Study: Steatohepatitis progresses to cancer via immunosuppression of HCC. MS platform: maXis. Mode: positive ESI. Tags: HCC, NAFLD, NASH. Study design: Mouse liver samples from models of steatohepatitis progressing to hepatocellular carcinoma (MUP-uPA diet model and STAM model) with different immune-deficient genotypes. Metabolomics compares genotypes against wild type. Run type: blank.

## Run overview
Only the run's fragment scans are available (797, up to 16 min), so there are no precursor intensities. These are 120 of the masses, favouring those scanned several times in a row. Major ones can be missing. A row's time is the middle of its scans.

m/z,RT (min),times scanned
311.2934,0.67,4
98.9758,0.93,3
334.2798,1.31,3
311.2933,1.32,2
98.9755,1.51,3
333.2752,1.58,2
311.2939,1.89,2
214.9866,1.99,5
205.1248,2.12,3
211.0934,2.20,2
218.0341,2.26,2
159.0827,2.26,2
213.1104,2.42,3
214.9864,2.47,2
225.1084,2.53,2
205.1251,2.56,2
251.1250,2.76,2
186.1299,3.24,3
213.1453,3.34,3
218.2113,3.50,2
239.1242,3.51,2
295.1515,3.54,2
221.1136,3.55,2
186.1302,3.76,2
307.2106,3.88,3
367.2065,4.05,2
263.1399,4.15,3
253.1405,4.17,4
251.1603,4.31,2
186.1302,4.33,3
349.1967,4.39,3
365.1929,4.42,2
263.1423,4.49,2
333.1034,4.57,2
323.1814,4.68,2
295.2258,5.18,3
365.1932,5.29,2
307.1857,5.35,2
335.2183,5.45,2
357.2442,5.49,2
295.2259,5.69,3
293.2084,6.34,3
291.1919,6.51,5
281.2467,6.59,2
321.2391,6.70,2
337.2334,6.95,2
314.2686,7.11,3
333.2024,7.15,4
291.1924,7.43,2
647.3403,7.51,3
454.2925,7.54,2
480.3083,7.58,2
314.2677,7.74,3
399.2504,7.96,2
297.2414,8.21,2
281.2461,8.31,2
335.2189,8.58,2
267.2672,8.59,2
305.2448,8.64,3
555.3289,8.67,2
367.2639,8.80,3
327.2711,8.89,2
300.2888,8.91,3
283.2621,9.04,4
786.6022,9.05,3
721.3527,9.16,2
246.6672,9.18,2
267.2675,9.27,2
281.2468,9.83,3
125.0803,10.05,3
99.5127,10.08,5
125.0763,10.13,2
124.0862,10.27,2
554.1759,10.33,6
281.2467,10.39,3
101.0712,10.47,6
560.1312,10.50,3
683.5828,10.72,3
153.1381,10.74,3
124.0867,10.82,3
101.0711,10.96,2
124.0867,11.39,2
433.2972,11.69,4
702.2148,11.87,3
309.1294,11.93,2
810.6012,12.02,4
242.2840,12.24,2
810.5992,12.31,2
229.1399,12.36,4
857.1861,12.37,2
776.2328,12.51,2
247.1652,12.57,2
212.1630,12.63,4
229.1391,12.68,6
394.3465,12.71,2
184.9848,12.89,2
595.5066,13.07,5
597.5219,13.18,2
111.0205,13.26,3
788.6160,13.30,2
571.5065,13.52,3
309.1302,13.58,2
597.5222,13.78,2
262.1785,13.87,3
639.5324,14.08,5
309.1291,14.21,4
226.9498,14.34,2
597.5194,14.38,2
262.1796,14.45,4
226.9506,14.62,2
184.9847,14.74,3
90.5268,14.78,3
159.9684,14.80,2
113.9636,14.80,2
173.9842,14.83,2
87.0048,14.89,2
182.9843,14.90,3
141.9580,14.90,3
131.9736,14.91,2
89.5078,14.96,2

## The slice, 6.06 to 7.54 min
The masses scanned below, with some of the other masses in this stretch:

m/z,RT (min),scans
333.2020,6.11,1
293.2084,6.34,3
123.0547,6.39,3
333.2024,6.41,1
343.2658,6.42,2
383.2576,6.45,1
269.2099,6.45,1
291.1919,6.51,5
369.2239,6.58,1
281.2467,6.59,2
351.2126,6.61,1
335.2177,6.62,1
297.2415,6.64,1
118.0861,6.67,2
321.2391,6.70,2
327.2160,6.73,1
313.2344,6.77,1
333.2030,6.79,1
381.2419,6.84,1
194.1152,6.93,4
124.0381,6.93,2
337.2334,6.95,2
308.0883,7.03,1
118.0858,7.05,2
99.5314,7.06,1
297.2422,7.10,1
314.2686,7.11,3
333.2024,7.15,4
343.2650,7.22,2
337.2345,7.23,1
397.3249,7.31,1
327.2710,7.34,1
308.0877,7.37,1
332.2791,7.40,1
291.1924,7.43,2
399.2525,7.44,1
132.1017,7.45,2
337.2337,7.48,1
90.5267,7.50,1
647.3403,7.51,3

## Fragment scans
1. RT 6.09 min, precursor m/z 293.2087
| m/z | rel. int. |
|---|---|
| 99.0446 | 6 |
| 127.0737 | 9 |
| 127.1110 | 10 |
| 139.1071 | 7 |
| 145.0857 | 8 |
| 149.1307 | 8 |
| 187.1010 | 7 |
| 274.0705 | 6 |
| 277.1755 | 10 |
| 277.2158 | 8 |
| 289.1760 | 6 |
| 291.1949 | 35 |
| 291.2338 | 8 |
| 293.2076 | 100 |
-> Best ion formula, uncertain: C18H29O3+. Possibly formed in the source.

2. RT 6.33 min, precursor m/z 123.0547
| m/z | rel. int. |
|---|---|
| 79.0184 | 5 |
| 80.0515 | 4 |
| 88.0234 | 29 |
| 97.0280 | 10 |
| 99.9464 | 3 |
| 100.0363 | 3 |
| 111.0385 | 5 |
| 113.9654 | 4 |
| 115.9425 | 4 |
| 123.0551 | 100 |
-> Best ion formula, uncertain: C6H7N2O+. A better scan would help confirm this.

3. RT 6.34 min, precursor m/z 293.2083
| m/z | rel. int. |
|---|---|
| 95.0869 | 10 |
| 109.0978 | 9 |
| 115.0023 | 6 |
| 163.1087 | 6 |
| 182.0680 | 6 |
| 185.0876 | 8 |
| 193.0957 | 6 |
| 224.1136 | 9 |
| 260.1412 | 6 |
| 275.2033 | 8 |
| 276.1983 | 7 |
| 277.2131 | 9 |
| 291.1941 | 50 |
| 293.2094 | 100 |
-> Low-mass fragments fit 95.0869 C7H11+. Ranked ion formulas (unconfirmed): C18H29O3+ 0.11. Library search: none.

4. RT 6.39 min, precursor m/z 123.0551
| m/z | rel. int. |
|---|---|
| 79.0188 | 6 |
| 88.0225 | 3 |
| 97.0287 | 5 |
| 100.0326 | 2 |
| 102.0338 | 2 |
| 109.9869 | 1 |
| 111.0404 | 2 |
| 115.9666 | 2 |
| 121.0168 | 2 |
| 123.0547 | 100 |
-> Best ion formula, uncertain: C6H7N2O+. A better scan would help confirm this.

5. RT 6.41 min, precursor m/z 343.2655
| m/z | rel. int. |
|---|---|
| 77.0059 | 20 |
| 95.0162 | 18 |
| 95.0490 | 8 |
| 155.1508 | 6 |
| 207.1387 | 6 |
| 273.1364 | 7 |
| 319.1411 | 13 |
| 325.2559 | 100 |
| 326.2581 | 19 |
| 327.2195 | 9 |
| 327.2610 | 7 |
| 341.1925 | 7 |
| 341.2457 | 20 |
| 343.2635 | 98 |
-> Neutral losses: H2O to 325.2559. Formula: undetermined. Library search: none.

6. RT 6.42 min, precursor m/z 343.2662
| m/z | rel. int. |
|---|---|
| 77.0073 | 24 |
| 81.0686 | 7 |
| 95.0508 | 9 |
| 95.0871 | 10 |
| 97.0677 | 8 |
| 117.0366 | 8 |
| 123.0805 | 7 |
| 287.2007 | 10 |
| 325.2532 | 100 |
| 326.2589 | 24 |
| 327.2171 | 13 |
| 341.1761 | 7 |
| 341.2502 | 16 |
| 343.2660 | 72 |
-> Neutral losses: H2O to 325.2532. Ranked ion formulas (unconfirmed): C23H35O2+ 0.78. Under C23H35O2+: assigned ions: 325.2532 C23H33O+, 287.2007 C19H27O2+, 95.0871 C7H11+, 95.0508 C6H7O+. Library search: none.

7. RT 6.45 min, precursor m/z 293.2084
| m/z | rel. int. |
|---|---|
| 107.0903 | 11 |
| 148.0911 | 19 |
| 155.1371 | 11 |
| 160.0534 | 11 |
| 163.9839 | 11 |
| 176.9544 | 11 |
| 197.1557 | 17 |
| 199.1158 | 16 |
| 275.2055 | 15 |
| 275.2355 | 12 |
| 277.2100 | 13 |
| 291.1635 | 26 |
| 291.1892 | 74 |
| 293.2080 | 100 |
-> Formula: undetermined. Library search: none.

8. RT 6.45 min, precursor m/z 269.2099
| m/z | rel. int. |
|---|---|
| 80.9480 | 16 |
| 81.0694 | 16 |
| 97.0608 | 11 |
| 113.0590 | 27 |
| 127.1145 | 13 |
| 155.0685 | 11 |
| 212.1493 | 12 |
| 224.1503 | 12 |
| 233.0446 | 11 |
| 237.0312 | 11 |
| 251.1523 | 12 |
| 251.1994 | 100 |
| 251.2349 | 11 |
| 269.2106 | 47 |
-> Neutral losses: H2O to 251.1994, C2H7N to 224.1503. Formula: undetermined. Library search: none.

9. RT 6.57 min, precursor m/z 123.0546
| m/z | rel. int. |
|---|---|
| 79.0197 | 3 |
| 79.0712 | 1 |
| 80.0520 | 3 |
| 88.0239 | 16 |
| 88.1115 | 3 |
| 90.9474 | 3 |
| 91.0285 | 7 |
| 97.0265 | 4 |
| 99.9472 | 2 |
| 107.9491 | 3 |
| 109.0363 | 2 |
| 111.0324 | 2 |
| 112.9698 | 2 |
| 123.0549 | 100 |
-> Neutral losses: CH4O to 91.0285. Best ion formula, uncertain: C6H7N2O+. A better scan would help confirm this.

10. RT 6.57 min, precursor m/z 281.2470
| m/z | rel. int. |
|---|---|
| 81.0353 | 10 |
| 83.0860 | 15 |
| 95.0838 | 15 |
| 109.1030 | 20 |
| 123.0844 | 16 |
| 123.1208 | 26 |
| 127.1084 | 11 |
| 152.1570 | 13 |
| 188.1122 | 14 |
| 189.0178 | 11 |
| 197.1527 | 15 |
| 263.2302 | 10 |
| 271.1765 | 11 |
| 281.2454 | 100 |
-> Peaks explained: 197.1527 C12H21O2+, 95.0838 C7H11+, 83.0860 C6H11+. Best ion formula, uncertain: C18H33O2+.

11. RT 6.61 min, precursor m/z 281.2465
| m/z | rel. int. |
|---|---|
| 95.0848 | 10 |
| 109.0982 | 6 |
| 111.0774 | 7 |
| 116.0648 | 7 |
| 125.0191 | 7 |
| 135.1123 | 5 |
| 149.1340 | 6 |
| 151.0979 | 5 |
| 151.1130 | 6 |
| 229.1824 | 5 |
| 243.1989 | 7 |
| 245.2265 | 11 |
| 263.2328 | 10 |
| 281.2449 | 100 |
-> Neutral losses: 2 H2O to 245.2265. Fragment formulas: 245.2265 C18H29+, 149.1340 C11H17+, 95.0848 C7H11+. Best ion formula, uncertain: C18H33O2+.

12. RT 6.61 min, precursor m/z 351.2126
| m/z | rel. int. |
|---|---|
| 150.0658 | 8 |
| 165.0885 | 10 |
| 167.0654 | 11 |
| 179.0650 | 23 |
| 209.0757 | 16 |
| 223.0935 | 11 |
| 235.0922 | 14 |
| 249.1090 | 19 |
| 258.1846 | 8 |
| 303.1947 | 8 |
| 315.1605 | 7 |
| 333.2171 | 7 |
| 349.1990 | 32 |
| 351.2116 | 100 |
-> Formula: undetermined. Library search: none.

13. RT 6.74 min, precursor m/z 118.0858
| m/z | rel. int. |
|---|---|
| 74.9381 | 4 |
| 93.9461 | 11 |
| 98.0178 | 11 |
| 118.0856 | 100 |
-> Best ion formula, uncertain: C5H12NO2+.

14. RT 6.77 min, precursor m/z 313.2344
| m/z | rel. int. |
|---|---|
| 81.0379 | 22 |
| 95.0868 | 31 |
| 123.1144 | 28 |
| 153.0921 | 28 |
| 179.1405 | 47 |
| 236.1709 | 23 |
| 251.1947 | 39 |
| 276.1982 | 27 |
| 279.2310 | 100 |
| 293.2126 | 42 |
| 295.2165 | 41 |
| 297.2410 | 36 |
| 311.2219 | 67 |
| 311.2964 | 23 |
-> Low-mass fragments fit 95.0868 C7H11+. Formula: undetermined. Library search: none.

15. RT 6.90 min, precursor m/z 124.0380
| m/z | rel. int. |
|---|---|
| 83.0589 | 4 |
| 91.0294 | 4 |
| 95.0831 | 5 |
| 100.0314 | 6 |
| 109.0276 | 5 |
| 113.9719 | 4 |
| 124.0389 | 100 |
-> Best ion formula, uncertain: C6H6NO2+. A better scan would help confirm this.

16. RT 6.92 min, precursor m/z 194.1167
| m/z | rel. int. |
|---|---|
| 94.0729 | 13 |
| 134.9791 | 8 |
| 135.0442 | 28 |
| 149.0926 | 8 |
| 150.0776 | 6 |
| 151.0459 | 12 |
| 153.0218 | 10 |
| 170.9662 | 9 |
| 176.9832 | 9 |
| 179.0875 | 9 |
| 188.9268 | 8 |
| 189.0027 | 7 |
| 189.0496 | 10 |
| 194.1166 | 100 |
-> Neutral losses: C3H9N to 135.0442. The ion is C11H16NO2+. A better scan would help confirm this.

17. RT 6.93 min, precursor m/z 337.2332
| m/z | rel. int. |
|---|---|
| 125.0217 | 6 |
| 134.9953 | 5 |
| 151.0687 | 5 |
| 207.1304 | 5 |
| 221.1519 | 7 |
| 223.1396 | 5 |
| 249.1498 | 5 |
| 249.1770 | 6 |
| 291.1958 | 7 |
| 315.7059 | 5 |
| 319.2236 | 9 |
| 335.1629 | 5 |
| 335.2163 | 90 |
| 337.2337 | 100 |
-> Ranked ion formulas (unconfirmed): C15H33N2O6+ 0.11. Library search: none.

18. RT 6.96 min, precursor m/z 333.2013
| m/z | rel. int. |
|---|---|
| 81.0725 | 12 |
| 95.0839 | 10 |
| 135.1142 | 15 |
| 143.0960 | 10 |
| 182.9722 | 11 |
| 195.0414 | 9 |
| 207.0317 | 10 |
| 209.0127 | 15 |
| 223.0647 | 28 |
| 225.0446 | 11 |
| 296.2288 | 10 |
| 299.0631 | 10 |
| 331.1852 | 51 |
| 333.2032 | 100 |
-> Formula: undetermined. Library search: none.

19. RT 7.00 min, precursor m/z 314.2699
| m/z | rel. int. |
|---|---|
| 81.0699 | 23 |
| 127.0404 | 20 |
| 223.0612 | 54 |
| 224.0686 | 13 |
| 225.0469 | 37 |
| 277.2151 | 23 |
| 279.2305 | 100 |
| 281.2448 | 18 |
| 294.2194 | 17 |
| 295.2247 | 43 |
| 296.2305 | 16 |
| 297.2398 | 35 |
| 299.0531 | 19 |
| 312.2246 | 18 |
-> Neutral losses: H2O + NH3 to 279.2305. Fragment formulas: 297.2398 C18H33O3+, 279.2305 C18H31O2+, 127.0404 C6H7O3+, 81.0699 C6H9+. Best ion formula, uncertain: C18H36NO3+. Some main peaks are unassigned, so the spectrum may be mixed.

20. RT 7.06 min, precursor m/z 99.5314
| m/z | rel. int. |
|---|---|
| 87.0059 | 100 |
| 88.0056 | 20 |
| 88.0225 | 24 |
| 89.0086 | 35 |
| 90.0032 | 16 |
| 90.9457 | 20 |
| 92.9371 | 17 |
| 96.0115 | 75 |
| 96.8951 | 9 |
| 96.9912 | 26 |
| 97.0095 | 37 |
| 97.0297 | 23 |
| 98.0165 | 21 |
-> Formula: undetermined. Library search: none.

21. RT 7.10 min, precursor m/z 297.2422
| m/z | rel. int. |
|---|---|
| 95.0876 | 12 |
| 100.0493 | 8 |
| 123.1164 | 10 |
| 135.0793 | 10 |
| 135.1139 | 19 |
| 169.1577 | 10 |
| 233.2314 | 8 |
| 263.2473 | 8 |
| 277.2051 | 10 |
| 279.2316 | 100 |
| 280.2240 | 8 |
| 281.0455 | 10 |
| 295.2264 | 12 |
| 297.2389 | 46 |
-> The ion is C18H33O3+.

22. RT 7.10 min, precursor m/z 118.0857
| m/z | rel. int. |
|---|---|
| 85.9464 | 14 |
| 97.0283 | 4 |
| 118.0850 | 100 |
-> Best ion formula, uncertain: C5H12NO2+. A better scan would help confirm this.

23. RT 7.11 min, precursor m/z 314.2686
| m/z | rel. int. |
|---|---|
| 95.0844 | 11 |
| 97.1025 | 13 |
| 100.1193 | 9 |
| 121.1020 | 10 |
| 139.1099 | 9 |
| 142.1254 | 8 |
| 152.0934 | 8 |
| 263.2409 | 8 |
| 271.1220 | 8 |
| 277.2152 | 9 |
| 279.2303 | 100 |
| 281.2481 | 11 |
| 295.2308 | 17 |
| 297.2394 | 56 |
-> Neutral losses: NH3 to 297.2394, H2O + NH3 to 279.2303. Assigned ions: 297.2394 C18H33O3+, 279.2303 C18H31O2+, 97.1025 C7H13+, 95.0844 C7H11+. Best ion formula, uncertain: C18H36NO3+.
Chance of each structure for C18H32O3 [M+NH4]+: Rhizobialide, CCCCCCC(=O)CCCCCCCC1CCC(=O)O1 9%; 3-oxo-2-pentyl-cyclopentaneoctanoic acid, CCCCCC1C(=O)CCC1CCCCCCCC(=O)O 3%; none of these 88%

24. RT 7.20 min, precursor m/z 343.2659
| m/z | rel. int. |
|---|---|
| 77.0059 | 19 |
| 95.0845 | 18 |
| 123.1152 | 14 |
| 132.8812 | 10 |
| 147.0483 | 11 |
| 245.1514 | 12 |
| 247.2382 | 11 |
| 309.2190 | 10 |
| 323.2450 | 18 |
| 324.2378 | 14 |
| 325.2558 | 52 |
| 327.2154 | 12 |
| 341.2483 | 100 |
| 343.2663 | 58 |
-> Neutral losses: H2O to 325.2558. Formula: undetermined. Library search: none.

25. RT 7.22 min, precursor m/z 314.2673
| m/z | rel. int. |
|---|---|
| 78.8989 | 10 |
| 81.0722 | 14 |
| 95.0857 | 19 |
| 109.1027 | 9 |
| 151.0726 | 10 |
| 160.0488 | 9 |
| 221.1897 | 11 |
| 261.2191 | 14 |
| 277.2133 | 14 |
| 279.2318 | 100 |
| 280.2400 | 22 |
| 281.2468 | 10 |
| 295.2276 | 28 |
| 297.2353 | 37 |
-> Neutral losses: H2O + NH3 to 279.2318. Best ion formula, uncertain: C18H36NO3+.

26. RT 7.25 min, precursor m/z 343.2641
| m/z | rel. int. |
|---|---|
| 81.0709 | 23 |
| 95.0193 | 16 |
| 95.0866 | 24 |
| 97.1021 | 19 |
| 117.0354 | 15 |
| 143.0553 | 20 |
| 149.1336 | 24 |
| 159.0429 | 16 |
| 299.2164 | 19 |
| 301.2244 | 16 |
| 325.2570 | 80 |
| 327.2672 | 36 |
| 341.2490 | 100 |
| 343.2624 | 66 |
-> Low-mass fragments fit 149.1336 C11H17+, 97.1021 C7H13+, 95.0866 C7H11+, 81.0709 C6H9+. Formula: undetermined. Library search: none.

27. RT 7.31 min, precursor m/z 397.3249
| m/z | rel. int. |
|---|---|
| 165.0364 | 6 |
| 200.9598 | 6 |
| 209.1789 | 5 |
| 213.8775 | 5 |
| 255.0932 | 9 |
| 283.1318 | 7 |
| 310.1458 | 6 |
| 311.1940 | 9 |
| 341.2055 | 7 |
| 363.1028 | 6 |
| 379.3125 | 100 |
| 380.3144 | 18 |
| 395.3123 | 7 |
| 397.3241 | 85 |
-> Neutral losses: H2O to 379.3125. Ranked ion formulas (unconfirmed): C26H41N2O+ 0.24. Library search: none.

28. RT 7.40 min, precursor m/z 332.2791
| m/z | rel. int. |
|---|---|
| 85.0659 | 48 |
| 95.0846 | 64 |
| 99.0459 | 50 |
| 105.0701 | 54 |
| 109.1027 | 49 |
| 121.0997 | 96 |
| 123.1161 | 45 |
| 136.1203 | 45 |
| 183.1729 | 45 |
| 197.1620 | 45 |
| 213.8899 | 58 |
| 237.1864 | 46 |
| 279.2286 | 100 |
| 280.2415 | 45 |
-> Low-mass fragments fit 109.1027 C8H13+, 105.0701 C8H9+. Ranked ion formulas (unconfirmed): C18H38NO4+ 0.45. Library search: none.

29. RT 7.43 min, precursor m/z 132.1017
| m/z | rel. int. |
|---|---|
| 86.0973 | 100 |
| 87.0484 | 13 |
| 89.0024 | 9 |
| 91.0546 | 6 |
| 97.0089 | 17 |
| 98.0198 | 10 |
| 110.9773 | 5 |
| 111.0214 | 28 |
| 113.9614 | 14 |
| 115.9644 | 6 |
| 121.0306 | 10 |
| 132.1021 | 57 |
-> Neutral losses: CH2O2 to 86.0973. Tentatively Leucine, CC(C)CC(N)C(=O)O or a related isomer (C6H13NO2, [M+H]+). A better scan would help confirm this.

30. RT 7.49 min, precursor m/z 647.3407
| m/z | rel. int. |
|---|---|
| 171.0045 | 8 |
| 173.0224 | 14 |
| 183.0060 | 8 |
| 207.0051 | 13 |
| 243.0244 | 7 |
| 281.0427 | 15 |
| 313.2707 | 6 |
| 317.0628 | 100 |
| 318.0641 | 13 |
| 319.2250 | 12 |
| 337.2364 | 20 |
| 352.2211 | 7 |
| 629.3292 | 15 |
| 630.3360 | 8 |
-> Neutral losses: H2O to 629.3292. Ranked ion formulas (unconfirmed): C28H56O14P+ 0.48; C33H52NaO11+ 0.15. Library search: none.

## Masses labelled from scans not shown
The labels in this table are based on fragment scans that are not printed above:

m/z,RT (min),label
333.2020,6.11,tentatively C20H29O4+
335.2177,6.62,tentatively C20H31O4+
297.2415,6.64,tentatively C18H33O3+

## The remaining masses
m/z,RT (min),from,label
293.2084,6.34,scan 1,tentatively C18H29O3+
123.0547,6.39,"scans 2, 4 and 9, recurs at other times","tentatively C6H7N2O+ (perhaps background, or a peak's tail)"
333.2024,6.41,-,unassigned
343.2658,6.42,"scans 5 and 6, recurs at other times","unassigned (perhaps background, or a peak's tail)"
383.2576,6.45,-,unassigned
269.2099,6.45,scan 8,unassigned
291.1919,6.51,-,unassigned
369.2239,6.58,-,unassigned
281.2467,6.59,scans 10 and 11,tentatively C18H33O2+
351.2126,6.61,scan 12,unassigned
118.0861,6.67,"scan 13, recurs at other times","tentatively C5H12NO2+ (perhaps background, or a peak's tail)"
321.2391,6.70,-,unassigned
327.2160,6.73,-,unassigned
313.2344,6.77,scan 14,unassigned
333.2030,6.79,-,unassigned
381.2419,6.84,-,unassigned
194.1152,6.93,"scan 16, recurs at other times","probably C11H16NO2+ (perhaps background, or a peak's tail)"
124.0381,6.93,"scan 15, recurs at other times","tentatively C6H6NO2+ (perhaps background, or a peak's tail)"
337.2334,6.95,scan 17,unassigned
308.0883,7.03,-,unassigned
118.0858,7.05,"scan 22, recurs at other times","tentatively C5H12NO2+ (perhaps background, or a peak's tail)"
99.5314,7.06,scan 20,unassigned
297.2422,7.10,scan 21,C18H33O3+
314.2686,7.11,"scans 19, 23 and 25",tentatively C18H36NO3+ (the spectrum may be mixed)
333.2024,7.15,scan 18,unassigned
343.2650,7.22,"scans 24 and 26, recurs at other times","unassigned (perhaps background, or a peak's tail)"
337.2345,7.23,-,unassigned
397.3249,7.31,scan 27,unassigned
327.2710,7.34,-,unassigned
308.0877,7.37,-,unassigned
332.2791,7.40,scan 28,unassigned
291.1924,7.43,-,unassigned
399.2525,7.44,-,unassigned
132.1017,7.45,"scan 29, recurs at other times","tentatively Leucine or an isomer, C6H13NO2 [M+H]+ (perhaps background, or a peak's tail)"
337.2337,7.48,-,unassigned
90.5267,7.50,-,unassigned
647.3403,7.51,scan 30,unassigned